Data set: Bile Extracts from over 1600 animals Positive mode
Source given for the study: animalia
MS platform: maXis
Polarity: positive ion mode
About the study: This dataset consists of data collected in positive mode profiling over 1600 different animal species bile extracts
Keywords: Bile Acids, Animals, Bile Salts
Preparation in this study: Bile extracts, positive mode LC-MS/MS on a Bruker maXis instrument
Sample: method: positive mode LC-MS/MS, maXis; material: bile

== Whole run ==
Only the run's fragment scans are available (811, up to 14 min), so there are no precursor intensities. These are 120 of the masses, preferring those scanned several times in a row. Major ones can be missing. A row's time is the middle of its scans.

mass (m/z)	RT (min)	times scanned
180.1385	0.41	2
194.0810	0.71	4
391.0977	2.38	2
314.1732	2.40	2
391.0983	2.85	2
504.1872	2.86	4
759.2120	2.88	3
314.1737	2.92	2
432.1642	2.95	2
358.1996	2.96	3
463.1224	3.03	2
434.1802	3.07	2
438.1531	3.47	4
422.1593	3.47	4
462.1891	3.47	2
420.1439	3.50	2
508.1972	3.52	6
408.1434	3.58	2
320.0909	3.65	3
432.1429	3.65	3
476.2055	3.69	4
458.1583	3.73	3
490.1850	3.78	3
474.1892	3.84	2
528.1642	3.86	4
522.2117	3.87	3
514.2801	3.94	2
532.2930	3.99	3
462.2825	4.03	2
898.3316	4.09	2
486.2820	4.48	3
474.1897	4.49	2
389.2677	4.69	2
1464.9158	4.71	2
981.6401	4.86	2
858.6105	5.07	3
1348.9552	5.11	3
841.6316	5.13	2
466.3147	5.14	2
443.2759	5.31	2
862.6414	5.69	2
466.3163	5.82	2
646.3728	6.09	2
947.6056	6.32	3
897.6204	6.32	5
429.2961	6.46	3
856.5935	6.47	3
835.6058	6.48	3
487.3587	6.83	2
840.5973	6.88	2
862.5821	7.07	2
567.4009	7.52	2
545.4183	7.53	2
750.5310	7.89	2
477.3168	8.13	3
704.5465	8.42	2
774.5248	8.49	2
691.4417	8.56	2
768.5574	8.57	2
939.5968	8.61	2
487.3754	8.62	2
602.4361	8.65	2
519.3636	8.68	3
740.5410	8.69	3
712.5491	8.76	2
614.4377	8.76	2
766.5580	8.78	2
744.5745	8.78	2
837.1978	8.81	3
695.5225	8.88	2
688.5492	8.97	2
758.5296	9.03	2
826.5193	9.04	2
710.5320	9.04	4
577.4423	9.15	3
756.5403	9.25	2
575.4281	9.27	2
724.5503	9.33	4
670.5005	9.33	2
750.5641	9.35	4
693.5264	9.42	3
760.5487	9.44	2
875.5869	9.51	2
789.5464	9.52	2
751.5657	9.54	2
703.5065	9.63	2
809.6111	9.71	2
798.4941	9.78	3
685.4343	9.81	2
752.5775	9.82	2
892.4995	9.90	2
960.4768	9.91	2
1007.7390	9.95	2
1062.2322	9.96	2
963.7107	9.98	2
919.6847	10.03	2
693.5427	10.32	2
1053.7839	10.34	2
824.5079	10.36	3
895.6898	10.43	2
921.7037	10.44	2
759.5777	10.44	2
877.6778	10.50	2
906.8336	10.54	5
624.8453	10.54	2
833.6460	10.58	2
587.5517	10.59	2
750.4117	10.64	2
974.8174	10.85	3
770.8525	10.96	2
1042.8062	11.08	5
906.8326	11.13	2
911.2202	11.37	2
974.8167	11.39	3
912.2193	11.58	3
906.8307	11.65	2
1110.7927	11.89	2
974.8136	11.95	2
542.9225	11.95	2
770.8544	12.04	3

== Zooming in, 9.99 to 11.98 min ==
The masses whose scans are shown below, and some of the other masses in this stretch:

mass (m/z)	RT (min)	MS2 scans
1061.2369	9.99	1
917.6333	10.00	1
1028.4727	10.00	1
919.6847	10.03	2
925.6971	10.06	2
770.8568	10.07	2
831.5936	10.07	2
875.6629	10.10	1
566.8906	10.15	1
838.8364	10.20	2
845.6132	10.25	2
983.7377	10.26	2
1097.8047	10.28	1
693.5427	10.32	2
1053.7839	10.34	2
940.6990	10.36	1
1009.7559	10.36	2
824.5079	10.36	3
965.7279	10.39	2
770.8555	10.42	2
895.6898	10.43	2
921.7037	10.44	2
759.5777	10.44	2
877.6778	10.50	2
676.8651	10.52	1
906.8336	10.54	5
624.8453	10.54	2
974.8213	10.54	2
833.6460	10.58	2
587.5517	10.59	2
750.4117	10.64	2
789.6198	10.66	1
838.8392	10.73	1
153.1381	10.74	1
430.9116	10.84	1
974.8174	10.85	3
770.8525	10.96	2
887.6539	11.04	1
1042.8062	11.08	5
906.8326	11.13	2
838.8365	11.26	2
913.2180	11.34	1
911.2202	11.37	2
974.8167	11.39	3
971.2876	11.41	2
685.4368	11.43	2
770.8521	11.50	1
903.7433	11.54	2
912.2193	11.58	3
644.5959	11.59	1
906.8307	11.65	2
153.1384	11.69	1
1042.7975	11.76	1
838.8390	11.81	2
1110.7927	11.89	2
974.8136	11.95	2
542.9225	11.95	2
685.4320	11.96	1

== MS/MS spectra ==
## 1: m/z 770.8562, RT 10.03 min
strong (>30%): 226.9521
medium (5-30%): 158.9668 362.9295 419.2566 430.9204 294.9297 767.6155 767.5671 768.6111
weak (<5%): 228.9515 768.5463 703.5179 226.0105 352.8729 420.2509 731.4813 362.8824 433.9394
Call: Likely salt cluster ion. Estimated probability 0.90.

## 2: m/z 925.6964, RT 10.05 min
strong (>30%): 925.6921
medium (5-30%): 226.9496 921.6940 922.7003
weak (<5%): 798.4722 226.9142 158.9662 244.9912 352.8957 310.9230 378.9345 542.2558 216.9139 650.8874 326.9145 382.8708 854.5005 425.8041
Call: Tentative composition C52H98N2O9P+. A better scan would help confirm this.

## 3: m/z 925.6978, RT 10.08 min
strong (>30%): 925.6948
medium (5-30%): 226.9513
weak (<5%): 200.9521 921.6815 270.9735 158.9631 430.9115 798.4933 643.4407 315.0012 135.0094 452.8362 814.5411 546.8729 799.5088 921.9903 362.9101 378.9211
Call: Tentative composition C52H98N2O9P+. A better scan would help confirm this.

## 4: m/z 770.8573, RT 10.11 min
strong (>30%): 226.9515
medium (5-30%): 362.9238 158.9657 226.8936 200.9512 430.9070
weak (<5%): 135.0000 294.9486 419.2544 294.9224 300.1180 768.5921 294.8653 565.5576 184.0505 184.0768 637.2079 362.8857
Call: Likely salt cluster ion: C11H7O18F6Na10+. Estimated probability 0.90.

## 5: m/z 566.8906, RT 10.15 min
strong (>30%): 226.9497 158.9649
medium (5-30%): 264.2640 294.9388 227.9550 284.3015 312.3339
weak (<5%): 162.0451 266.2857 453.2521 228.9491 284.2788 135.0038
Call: Likely salt cluster ion. Estimated probability 0.80.

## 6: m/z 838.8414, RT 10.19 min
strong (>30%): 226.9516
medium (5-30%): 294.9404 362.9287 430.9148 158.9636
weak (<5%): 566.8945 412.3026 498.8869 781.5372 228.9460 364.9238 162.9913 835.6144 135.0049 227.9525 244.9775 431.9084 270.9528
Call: Likely salt cluster ion. Estimated probability 0.89.

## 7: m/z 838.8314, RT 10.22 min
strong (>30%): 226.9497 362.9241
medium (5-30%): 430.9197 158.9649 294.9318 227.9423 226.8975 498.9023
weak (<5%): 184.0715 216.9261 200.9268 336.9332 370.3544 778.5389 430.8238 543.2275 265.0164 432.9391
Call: Likely salt cluster ion: C12H12O24Na13+. Estimated probability 0.71.

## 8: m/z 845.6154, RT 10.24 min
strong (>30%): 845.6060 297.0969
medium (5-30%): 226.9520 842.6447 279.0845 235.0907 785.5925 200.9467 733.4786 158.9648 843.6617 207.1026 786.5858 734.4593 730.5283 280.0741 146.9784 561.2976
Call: Losses from the precursor: C2H4O2 to 785.5925.

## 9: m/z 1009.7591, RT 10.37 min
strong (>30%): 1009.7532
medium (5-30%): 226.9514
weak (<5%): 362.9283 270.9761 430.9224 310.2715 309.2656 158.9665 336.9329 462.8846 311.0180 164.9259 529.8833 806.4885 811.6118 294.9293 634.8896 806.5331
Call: Tentative composition C56H106NaO13+. This ion alone may not settle the call.

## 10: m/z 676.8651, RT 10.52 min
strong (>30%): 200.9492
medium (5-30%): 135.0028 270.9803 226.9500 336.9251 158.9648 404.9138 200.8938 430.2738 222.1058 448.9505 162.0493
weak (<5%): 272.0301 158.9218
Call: Likely inorganic or metal-containing ion. Estimated probability 0.80.

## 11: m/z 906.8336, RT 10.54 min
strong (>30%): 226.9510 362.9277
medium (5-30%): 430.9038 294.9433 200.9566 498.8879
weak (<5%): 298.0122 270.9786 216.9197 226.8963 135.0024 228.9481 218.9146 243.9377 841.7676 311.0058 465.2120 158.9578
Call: Likely salt cluster ion: C13H13O26Na14+. A better scan would help confirm this. Estimated probability 0.87.

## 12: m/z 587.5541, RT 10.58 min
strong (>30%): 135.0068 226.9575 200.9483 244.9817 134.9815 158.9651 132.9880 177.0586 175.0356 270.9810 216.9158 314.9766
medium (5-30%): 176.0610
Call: Likely inorganic or metal-containing ion. A better scan would help confirm this. Estimated probability 0.78.

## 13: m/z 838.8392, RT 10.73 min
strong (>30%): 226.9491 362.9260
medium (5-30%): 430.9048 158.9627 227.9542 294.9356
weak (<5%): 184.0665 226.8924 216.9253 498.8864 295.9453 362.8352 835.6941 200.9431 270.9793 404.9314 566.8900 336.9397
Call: Likely salt cluster ion. Estimated probability 0.89.

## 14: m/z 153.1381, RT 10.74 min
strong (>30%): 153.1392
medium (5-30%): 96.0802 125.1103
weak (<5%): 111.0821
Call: The ion is C9H17N2+. Estimated probability 0.98. Class: Azepanes. A better scan would help confirm this.
Fragment ions: 153.1392 = C9H17N2+ precursor; 96.0802 = C6H10N+ loss of C3H7N

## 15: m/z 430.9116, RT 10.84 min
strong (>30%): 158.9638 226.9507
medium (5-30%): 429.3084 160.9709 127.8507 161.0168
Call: Likely salt cluster ion. Estimated probability 0.95.

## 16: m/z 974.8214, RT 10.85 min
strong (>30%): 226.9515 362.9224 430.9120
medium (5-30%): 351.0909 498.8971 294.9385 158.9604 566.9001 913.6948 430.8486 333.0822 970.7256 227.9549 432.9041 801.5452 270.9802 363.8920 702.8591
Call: Tentative composition C63H108NO6+. A better scan would help confirm this. Some main peaks are unassigned, so the spectrum may be mixed.

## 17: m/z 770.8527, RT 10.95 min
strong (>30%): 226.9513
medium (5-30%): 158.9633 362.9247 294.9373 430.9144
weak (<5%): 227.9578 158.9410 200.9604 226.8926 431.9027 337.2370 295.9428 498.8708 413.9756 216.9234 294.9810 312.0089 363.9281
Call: Likely salt cluster ion. A better scan would help confirm this. Estimated probability 0.88.

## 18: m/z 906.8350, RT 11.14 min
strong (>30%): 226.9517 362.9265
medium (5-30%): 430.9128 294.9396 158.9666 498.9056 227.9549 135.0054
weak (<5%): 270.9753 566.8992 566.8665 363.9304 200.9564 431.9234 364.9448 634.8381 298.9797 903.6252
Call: Likely salt cluster ion: C13H9O22F6Na12+. A better scan would help confirm this. Estimated probability 0.70.

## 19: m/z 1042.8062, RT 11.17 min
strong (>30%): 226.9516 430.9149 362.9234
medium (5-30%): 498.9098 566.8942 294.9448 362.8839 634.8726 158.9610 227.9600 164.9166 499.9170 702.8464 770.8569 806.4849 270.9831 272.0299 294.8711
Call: Likely salt cluster ion. Estimated probability 0.94.

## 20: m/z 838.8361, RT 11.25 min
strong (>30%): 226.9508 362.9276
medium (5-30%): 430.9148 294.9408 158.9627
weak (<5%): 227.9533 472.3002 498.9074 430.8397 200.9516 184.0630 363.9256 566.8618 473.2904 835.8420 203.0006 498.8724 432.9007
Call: Likely salt cluster ion. Estimated probability 0.89.

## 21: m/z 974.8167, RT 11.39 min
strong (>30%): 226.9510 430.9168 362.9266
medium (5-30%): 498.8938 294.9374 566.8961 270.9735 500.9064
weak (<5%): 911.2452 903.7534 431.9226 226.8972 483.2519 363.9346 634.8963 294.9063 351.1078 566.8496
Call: Likely salt cluster ion. Estimated probability 0.65.

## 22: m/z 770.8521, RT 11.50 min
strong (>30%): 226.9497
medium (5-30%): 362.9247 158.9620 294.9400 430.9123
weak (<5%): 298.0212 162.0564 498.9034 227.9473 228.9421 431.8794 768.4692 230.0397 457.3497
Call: Likely salt cluster ion. Estimated probability 0.90.

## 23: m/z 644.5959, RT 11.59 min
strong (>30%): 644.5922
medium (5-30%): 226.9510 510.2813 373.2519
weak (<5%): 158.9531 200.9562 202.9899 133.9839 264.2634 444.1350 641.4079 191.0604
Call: Tentative composition C40H79NNaO3+. A better scan would help confirm this.

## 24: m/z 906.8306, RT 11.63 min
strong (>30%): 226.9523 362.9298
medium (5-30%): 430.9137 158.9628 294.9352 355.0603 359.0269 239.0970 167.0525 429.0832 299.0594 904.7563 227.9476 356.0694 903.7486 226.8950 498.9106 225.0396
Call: Likely salt cluster ion. A better scan would help confirm this. Estimated probability 0.86.

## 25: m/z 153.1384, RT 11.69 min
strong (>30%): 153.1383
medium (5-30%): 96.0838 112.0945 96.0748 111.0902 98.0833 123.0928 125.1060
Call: The ion is C9H17N2+. A better scan would help confirm this.

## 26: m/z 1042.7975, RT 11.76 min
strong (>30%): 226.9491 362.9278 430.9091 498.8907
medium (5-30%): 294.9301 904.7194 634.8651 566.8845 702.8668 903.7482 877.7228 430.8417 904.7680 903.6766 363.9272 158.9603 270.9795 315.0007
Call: Tentative composition C64H109NNaO8+. This ion alone may not settle the call. Some main peaks are unassigned, so the spectrum may be mixed.

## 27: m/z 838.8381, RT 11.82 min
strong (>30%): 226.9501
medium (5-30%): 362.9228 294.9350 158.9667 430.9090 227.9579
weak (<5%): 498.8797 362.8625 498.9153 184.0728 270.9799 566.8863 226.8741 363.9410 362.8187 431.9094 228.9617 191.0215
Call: Likely salt cluster ion. Estimated probability 0.89.

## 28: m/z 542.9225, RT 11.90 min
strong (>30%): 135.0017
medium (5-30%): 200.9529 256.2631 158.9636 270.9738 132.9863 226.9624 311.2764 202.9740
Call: Likely inorganic or metal-containing ion. A better scan would help confirm this. Estimated probability 0.53.

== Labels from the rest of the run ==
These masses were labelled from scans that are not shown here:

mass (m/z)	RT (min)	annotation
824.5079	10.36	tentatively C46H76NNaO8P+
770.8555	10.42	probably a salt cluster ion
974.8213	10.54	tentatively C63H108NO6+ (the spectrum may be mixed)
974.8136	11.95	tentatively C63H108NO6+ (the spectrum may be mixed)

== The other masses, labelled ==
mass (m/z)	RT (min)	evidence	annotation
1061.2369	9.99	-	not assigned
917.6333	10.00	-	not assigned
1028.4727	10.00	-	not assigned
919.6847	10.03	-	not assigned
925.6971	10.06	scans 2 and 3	tentatively C52H98N2O9P+
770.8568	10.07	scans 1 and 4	probably a salt cluster ion
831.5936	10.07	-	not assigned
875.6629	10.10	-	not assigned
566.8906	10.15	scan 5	probably a salt cluster ion
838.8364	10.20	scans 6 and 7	probably a salt cluster ion
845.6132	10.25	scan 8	not assigned
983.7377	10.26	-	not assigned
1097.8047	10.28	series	probably a PEG-type polymer or detergent, in a series 44.026 Da apart in neutral mass
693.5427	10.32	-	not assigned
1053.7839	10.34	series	probably a PEG-type polymer or detergent, in a series 44.026 Da apart in neutral mass
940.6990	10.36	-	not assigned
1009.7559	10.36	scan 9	tentatively C56H106NaO13+, in a PEG-type series, so probably a contaminant
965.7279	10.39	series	probably a PEG-type polymer or detergent, in a series 44.026 Da apart in neutral mass
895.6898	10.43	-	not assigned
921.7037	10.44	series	probably a PEG-type polymer or detergent, in a series 44.026 Da apart in neutral mass
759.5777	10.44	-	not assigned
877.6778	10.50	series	probably a PEG-type polymer or detergent, in a series 44.026 Da apart in neutral mass
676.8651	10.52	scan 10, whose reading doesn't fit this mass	not assigned
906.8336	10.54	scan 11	probably a salt cluster ion
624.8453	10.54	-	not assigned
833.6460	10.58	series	probably a PEG-type polymer or detergent, in a series 44.026 Da apart in neutral mass
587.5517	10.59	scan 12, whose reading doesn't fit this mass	not assigned
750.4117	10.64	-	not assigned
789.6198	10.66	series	probably a PEG-type polymer or detergent, in a series 44.026 Da apart in neutral mass
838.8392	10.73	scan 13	probably a salt cluster ion
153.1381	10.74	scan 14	probably C9H17N2+
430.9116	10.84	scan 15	probably a salt cluster ion
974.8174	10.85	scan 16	tentatively C63H108NO6+ (the spectrum may be mixed)
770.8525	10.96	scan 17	probably a salt cluster ion
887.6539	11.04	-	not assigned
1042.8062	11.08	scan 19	probably a salt cluster ion
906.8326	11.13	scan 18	probably a salt cluster ion
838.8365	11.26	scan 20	probably a salt cluster ion
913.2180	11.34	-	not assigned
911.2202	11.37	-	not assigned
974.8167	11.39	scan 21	probably a salt cluster ion
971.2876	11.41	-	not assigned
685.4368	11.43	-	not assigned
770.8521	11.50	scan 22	probably a salt cluster ion
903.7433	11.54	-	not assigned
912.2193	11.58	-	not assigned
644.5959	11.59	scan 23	tentatively C40H79NNaO3+
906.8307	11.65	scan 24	probably a salt cluster ion
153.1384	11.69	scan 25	probably C9H17N2+
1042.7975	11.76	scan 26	tentatively C64H109NNaO8+ (the spectrum may be mixed)
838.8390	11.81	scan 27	probably a salt cluster ion
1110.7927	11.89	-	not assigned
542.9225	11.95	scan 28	probably an inorganic or metal-containing ion
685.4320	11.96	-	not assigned